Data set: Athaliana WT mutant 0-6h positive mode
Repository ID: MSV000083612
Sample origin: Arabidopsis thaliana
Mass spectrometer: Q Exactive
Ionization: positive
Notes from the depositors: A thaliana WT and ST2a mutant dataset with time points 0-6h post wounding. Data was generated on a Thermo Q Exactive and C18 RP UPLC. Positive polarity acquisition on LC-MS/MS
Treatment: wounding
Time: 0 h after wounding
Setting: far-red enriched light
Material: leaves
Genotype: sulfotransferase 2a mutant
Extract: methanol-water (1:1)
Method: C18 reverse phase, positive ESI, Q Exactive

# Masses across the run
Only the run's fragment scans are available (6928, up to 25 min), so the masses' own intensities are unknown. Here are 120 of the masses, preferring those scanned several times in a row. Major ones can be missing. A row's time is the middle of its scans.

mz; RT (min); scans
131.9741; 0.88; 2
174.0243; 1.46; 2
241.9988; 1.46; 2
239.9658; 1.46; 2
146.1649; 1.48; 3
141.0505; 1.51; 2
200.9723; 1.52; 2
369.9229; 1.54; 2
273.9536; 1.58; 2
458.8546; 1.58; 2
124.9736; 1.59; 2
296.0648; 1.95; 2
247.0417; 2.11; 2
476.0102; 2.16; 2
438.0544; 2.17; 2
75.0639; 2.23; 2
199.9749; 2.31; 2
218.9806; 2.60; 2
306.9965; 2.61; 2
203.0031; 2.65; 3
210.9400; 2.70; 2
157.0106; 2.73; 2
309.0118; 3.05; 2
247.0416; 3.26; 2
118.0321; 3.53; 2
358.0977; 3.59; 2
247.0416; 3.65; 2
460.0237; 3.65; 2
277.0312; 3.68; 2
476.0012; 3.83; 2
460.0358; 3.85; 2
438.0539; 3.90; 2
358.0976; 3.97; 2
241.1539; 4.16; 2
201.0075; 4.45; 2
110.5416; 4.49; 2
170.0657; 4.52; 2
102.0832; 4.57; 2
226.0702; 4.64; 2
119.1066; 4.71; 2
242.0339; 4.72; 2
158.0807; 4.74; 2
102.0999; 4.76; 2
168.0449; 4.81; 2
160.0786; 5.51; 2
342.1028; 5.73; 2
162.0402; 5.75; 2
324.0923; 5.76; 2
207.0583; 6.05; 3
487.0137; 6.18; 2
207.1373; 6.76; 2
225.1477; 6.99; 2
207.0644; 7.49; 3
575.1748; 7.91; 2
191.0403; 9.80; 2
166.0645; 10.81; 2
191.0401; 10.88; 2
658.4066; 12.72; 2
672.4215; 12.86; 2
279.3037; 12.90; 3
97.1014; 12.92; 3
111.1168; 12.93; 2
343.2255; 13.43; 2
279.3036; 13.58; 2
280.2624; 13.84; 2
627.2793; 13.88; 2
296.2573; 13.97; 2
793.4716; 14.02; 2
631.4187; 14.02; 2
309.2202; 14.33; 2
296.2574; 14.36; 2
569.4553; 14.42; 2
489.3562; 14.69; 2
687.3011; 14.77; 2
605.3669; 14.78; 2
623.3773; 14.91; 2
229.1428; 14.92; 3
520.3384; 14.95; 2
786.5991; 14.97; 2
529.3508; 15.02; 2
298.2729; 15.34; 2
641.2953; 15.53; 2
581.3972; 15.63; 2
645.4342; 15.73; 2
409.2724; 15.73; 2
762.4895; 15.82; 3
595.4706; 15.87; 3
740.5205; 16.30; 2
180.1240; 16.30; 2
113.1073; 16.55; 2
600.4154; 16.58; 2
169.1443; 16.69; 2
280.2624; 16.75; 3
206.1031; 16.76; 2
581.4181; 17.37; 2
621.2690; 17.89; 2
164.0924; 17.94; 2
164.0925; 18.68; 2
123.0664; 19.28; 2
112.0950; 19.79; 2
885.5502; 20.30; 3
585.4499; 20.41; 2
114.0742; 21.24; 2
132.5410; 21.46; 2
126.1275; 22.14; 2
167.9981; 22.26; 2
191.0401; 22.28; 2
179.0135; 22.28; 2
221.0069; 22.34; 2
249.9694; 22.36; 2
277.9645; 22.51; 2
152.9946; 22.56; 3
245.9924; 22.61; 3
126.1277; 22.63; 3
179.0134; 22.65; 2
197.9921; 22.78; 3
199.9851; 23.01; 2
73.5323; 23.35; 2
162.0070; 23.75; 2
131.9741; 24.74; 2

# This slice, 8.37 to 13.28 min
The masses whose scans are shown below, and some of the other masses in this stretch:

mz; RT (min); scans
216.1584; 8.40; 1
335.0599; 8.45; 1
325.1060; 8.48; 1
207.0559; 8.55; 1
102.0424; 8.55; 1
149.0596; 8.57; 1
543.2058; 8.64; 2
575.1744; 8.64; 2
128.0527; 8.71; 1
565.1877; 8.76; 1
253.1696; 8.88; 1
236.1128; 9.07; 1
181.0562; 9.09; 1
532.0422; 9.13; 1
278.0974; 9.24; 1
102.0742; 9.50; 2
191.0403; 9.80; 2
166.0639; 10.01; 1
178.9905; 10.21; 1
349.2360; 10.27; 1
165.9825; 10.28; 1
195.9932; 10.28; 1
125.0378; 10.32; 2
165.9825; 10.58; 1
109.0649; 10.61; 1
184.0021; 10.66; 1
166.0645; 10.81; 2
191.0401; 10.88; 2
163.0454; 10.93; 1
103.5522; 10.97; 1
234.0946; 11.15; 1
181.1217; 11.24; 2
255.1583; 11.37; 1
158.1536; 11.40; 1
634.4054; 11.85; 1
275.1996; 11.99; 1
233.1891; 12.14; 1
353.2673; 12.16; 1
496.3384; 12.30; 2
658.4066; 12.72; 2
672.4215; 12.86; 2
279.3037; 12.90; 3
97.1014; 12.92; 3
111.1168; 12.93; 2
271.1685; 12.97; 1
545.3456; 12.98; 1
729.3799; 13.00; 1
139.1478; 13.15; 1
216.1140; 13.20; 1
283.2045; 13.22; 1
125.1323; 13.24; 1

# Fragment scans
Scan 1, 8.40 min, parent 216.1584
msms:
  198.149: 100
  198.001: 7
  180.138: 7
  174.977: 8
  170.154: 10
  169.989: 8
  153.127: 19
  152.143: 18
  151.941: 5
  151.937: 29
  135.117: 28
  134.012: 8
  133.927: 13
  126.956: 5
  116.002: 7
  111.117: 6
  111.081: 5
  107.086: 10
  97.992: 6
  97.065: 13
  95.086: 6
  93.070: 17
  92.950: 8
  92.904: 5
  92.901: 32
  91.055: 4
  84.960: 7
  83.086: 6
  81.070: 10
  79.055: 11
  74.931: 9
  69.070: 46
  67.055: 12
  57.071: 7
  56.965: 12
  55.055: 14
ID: C11H22NO3+; most likely C11H21NO3 as [M+H]+. No structure assigned.
Peak formulas, by exact mass: 55.055 = C4H7+ loss of C7H15NO3 | 57.071 = C4H9+ loss of C7H13NO3 | 67.055 = C5H7+ loss of C6H15NO3 | 69.070 = C5H9+ loss of C6H13NO3 | 79.055 = C6H7+ | 81.070 = C6H9+ loss of C5H13NO3 | 83.086 = C6H11+ loss of C5H11NO3 | 91.055 = C7H7+ | 93.070 = C7H9+ | 95.086 = C7H11+ loss of C4H11NO3 | 97.065 = C6H9O+ loss of C5H13NO2 | 107.086 = C8H11+ | 111.081 = C7H11O+ loss of C4H11NO2 | 111.117 = C8H15+ loss of C3H7NO3 | 135.117 = C10H15+ | 152.143 = C10H18N+ loss of CH2O2 + H2O | 153.127 = C10H17O+ loss of CH5NO2 | 170.154 = C10H20NO+ loss of CH2O2 | 180.138 = C11H18NO+ loss of 2 H2O | 198.149 = C11H20NO2+ loss of H2O
Possible structures for C11H21NO3 [M+H]+ (probability): 0.12 11-amino-11-oxoundecanoic acid, NC(=O)CCCCCCCCCC(=O)O (in silico) | 0.88 something else

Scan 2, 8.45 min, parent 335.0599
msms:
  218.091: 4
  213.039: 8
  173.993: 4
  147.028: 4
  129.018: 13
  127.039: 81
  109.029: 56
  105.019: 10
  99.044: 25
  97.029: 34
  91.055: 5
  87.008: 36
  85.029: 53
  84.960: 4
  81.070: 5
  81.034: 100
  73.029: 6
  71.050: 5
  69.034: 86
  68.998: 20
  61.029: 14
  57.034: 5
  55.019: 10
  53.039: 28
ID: Tentative composition C12H15O11+.
Peak formulas, by exact mass: 53.039 = C4H5+ | 55.019 = C3H3O+ | 57.034 = C3H5O+ | 61.029 = C2H5O2+ | 68.998 = C3HO2+ | 69.034 = C4H5O+ | 71.050 = C4H7O+ | 73.029 = C3H5O2+ | 81.034 = C5H5O+ | 81.070 = C6H9+ | 85.029 = C4H5O2+ | 87.008 = C3H3O3+ | 91.055 = C7H7+ | 97.029 = C5H5O2+ | 99.044 = C5H7O2+ | 105.019 = C3H5O4+ | 109.029 = C6H5O2+ | 127.039 = C6H7O3+ | 129.018 = C5H5O4+

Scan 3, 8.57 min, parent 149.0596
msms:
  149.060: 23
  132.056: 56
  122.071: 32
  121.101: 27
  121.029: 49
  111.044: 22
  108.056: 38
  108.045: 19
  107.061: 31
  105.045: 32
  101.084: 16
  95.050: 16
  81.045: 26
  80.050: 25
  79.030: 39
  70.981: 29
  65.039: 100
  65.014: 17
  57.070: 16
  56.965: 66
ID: Tentative composition C9H9O2+.

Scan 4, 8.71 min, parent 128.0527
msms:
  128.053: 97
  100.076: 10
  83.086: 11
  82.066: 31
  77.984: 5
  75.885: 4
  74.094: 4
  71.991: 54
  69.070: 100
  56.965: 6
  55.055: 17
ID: The ion is C6H10NS+. Class: Isothiocyanates. May be an in-source fragment.
Peak formulas, by exact mass: 55.055 = C4H7+ loss of C2H3NS | 69.070 = C5H9+ loss of CHNS | 71.991 = C2H2NS+ loss of C4H8 | 82.066 = C5H8N+ loss of CH2S | 128.053 = C6H10NS+ precursor

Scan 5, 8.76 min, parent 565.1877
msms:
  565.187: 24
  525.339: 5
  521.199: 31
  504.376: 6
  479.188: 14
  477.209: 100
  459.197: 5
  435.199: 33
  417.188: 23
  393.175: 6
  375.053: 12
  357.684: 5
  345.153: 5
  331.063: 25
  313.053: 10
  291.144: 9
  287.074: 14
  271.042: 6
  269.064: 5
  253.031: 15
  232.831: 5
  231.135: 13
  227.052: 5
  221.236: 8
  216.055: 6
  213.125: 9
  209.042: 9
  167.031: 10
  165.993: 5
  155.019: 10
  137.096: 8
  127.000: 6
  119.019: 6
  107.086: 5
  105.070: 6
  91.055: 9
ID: C25H34NaO13+; most likely C25H34O13 as [M+Na]+. No structure assigned.
Peak formulas, by exact mass: 91.055 = C7H7+ | 105.070 = C8H9+ | 107.086 = C8H11+ | 127.000 = C3H4NaO4+ | 137.096 = C9H13O+ | 167.031 = C6H8NaO4+ | 213.125 = C13H18NaO+ | 231.135 = C13H20NaO2+ | 269.064 = C10H14NaO7+ | 287.074 = C10H16NaO8+ | 291.144 = C13H23O7+ | 313.053 = C11H14NaO9+ | 331.063 = C11H16NaO10+ | 345.153 = C14H26NaO8+ | 375.053 = C12H16NaO12+ loss of C13H18O | 417.188 = C21H30NaO7+ loss of C4H4O6 | 435.199 = C21H32NaO8+ loss of C4H2O5 | 477.209 = C23H34NaO9+ loss of C2O4 | 479.188 = C22H32NaO10+ loss of C3H2O3 | 521.199 = C24H34NaO11+ loss of CO2 | 565.187 = C25H34NaO13+ precursor
Possible structures for C25H34O13 [M+Na]+ (probability): 0.13 CC1=CC(=O)CC(C)(C)C1C=CC(C)OC1OC(COC(=O)CC(=O)O)C(O)C(OC(=O)CC(=O)O)C1O (in silico) | 0.87 something else

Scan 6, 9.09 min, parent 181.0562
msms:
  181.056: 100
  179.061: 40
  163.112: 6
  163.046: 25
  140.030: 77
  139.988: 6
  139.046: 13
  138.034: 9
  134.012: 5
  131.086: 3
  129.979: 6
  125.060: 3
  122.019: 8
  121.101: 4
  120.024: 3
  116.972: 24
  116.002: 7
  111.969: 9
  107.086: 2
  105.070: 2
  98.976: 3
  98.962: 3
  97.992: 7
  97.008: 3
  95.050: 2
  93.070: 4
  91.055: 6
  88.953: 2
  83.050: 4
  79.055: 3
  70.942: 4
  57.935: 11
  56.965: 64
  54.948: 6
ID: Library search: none. No formula scored well. Precursor loses H2O to 163.046, C2H2O to 139.046.

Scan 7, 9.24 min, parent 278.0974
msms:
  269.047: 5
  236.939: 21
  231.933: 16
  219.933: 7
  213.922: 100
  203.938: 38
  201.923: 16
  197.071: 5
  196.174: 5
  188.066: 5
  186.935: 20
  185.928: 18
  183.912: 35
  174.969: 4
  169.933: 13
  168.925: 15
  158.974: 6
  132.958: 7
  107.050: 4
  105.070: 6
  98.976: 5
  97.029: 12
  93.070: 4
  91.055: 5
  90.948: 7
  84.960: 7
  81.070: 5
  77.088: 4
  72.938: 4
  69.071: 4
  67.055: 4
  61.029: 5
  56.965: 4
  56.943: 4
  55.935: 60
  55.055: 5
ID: Probably not a sample metabolite as such: iron adduct ion, FeC11H25NOCl+.

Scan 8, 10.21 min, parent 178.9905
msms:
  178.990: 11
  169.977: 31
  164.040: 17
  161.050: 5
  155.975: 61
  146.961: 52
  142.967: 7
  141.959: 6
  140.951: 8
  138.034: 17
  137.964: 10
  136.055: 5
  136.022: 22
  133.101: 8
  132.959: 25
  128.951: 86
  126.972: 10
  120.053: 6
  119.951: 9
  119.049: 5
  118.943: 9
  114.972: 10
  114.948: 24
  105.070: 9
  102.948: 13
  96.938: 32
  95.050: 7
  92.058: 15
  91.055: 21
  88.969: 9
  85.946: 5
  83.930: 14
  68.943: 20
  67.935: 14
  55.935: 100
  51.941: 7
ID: Likely inorganic or metal-containing ion.

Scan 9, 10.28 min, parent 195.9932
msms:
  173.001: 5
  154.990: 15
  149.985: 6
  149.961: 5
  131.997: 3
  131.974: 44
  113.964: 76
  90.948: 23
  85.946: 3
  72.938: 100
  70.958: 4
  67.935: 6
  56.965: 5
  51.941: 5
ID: Likely inorganic or metal-containing ion.

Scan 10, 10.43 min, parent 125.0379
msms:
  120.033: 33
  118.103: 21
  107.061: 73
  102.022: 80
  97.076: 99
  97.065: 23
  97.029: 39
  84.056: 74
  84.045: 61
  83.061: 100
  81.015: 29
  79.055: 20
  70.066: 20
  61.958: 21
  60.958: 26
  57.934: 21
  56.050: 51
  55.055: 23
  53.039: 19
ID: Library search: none. No formula scored well.

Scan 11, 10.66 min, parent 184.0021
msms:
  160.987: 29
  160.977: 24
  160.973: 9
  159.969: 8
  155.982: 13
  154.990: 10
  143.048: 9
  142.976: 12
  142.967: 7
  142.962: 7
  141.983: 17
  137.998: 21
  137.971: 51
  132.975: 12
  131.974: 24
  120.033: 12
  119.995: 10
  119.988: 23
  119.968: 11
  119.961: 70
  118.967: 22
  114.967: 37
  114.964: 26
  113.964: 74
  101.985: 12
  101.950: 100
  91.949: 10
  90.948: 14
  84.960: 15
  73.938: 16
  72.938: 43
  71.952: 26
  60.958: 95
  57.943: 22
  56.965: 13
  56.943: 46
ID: Likely inorganic or metal-containing ion.

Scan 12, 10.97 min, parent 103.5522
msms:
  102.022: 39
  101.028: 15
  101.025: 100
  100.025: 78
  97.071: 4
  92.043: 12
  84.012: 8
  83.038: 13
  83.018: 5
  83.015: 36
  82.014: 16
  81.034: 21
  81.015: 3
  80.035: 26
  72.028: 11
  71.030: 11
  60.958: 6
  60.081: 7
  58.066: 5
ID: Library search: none. No formula scored well.

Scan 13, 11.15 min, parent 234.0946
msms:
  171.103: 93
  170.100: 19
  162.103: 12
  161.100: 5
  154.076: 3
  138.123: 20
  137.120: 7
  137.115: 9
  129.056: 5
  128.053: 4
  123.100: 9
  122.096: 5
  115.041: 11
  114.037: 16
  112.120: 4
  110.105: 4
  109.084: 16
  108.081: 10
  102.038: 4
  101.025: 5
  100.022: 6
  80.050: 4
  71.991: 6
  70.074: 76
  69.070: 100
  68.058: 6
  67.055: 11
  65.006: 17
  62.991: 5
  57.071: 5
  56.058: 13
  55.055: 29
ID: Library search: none. No formula scored well. By mass alone: 162.103 C9H12N3+, 122.096 C8H12N+, 108.081 C7H10N+, 69.070 C5H9+, 67.055 C5H7+, 57.071 C4H9+, 55.055 C4H7+.

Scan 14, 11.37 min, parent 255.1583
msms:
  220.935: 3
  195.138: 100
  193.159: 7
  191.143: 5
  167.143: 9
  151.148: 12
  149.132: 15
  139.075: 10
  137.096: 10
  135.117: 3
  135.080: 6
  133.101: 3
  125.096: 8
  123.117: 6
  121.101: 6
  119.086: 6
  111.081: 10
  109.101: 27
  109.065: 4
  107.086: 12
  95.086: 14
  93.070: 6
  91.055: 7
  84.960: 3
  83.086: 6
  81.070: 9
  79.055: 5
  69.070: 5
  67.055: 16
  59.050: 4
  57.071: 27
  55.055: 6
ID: The ion is C14H23O4+.
Peak formulas, by exact mass: 55.055 = C4H7+ | 57.071 = C4H9+ loss of C10H14O4 | 59.050 = C3H7O+ loss of C11H16O3 | 67.055 = C5H7+ loss of C9H16O4 | 69.070 = C5H9+ loss of C9H14O4 | 79.055 = C6H7+ loss of C8H16O4 | 81.070 = C6H9+ loss of C8H14O4 | 83.086 = C6H11+ loss of C8H12O4 | 91.055 = C7H7+ loss of C7H16O4 | 93.070 = C7H9+ loss of C7H14O4 | 95.086 = C7H11+ loss of C7H12O4 | 107.086 = C8H11+ loss of C6H12O4 | 109.065 = C7H9O+ loss of C7H14O3 | 109.101 = C8H13+ loss of C6H10O4 | 111.081 = C7H11O+ loss of C7H12O3 | 119.086 = C9H11+ loss of C5H12O4 | 121.101 = C9H13+ loss of C5H10O4 | 123.117 = C9H15+ loss of C5H8O4 | 125.096 = C8H13O+ loss of C6H10O3 | 135.080 = C9H11O+ loss of C5H12O3 | 137.096 = C9H13O+ loss of C5H10O3 | 139.075 = C8H11O2+ loss of C6H12O2 | 149.132 = C11H17+ loss of C3H6O4 | 151.148 = C11H19+ loss of C3H4O4 | 167.143 = C11H19O+ loss of C3H4O3 | 191.143 = C13H19O+ loss of CH2O2 + H2O | 193.159 = C13H21O+ loss of CH2O3 | 195.138 = C12H19O2+ loss of C2H4O2

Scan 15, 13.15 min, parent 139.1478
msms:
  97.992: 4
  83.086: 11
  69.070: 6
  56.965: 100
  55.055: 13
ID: The ion is C10H19+. Much of the strong signal is not assigned to this ion.

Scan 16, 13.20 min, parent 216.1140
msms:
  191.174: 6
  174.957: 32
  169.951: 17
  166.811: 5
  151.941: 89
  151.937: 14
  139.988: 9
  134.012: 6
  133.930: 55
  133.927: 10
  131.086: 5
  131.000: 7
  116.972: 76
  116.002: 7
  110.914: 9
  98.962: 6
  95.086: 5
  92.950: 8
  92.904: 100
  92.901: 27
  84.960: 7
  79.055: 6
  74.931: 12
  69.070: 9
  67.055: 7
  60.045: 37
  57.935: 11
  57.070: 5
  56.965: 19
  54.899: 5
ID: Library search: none. No formula scored well. By mass alone: 131.086 C10H11+, 95.086 C7H11+, 79.055 C6H7+, 69.070 C5H9+, 67.055 C5H7+, 60.045 C2H6NO+, 57.070 C4H9+.

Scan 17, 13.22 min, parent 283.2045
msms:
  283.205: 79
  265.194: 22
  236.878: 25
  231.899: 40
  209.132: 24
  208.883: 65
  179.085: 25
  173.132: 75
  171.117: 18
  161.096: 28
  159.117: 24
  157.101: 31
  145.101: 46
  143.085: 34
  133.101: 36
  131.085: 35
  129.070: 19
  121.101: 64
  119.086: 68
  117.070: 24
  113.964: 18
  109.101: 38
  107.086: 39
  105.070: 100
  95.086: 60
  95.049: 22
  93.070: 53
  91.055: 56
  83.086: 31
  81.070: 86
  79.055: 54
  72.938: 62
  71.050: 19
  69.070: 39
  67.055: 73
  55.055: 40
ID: The ion is C20H27O+.
Peak formulas, by exact mass: 55.055 = C4H7+ | 67.055 = C5H7+ | 69.070 = C5H9+ | 71.050 = C4H7O+ | 79.055 = C6H7+ | 81.070 = C6H9+ | 83.086 = C6H11+ | 91.055 = C7H7+ loss of C13H20O | 93.070 = C7H9+ loss of C13H18O | 95.049 = C6H7O+ loss of C14H20 | 95.086 = C7H11+ loss of C13H16O | 105.070 = C8H9+ loss of C12H18O | 107.086 = C8H11+ loss of C12H16O | 109.101 = C8H13+ loss of C12H14O | 117.070 = C9H9+ loss of C11H18O | 119.086 = C9H11+ loss of C11H16O | 121.101 = C9H13+ loss of C11H14O | 129.070 = C10H9+ loss of C10H18O | 131.085 = C10H11+ loss of C10H16O | 133.101 = C10H13+ loss of C10H14O | 143.085 = C11H11+ loss of C9H16O | 145.101 = C11H13+ loss of C9H14O | 157.101 = C12H13+ loss of C8H14O | 159.117 = C12H15+ loss of C8H12O | 161.096 = C11H13O+ loss of C9H14 | 171.117 = C13H15+ loss of C7H12O | 173.132 = C13H17+ loss of C7H10O | 283.205 = C20H27O+ precursor

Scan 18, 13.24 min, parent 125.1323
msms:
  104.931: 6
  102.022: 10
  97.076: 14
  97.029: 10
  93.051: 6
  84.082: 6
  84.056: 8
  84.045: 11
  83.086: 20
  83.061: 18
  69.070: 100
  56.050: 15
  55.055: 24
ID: The ion is C9H17+.
Peak formulas, by exact mass: 55.055 = C4H7+ loss of C5H10 | 69.070 = C5H9+ loss of C4H8 | 83.086 = C6H11+ loss of C3H6

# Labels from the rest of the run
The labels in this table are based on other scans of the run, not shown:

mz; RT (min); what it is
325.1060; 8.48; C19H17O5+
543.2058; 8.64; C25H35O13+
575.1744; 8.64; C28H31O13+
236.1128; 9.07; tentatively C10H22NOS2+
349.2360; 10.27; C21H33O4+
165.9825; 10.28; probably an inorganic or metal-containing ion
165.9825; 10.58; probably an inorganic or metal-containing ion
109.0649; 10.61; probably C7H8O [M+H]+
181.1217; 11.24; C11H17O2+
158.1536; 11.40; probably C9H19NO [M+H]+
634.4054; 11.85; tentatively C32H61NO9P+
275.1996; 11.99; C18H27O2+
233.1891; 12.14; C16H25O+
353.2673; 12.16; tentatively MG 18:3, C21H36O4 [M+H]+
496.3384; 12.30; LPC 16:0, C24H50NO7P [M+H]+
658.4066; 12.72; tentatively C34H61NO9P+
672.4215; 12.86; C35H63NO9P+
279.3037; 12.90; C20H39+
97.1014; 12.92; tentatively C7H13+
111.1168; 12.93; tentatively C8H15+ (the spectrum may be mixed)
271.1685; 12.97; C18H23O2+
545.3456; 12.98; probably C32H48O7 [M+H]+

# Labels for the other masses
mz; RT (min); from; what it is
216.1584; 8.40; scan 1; probably C11H21NO3 [M+H]+
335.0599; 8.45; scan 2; tentatively C12H15O11+
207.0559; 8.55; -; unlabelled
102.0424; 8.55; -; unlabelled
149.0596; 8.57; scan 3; tentatively C9H9O2+
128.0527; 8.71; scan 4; C6H10NS+
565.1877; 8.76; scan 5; probably C25H34O13 [M+Na]+
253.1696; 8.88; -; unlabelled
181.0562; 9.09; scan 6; unlabelled
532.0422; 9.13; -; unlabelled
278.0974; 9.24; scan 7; probably an iron adduct ion
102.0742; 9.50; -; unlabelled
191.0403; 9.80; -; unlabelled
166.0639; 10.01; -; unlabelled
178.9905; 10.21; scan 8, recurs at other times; probably an inorganic or metal-containing ion (perhaps background, or a peak's tail)
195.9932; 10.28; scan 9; probably an inorganic or metal-containing ion
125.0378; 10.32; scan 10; unlabelled
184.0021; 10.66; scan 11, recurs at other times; probably an inorganic or metal-containing ion (perhaps background, or a peak's tail)
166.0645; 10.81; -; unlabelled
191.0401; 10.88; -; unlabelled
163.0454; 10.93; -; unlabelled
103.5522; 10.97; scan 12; unlabelled
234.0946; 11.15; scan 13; unlabelled
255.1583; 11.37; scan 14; C14H23O4+
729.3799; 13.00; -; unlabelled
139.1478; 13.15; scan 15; probably C10H19+ (the spectrum may be mixed)
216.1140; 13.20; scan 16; unlabelled
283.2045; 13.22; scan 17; C20H27O+
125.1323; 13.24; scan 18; C9H17+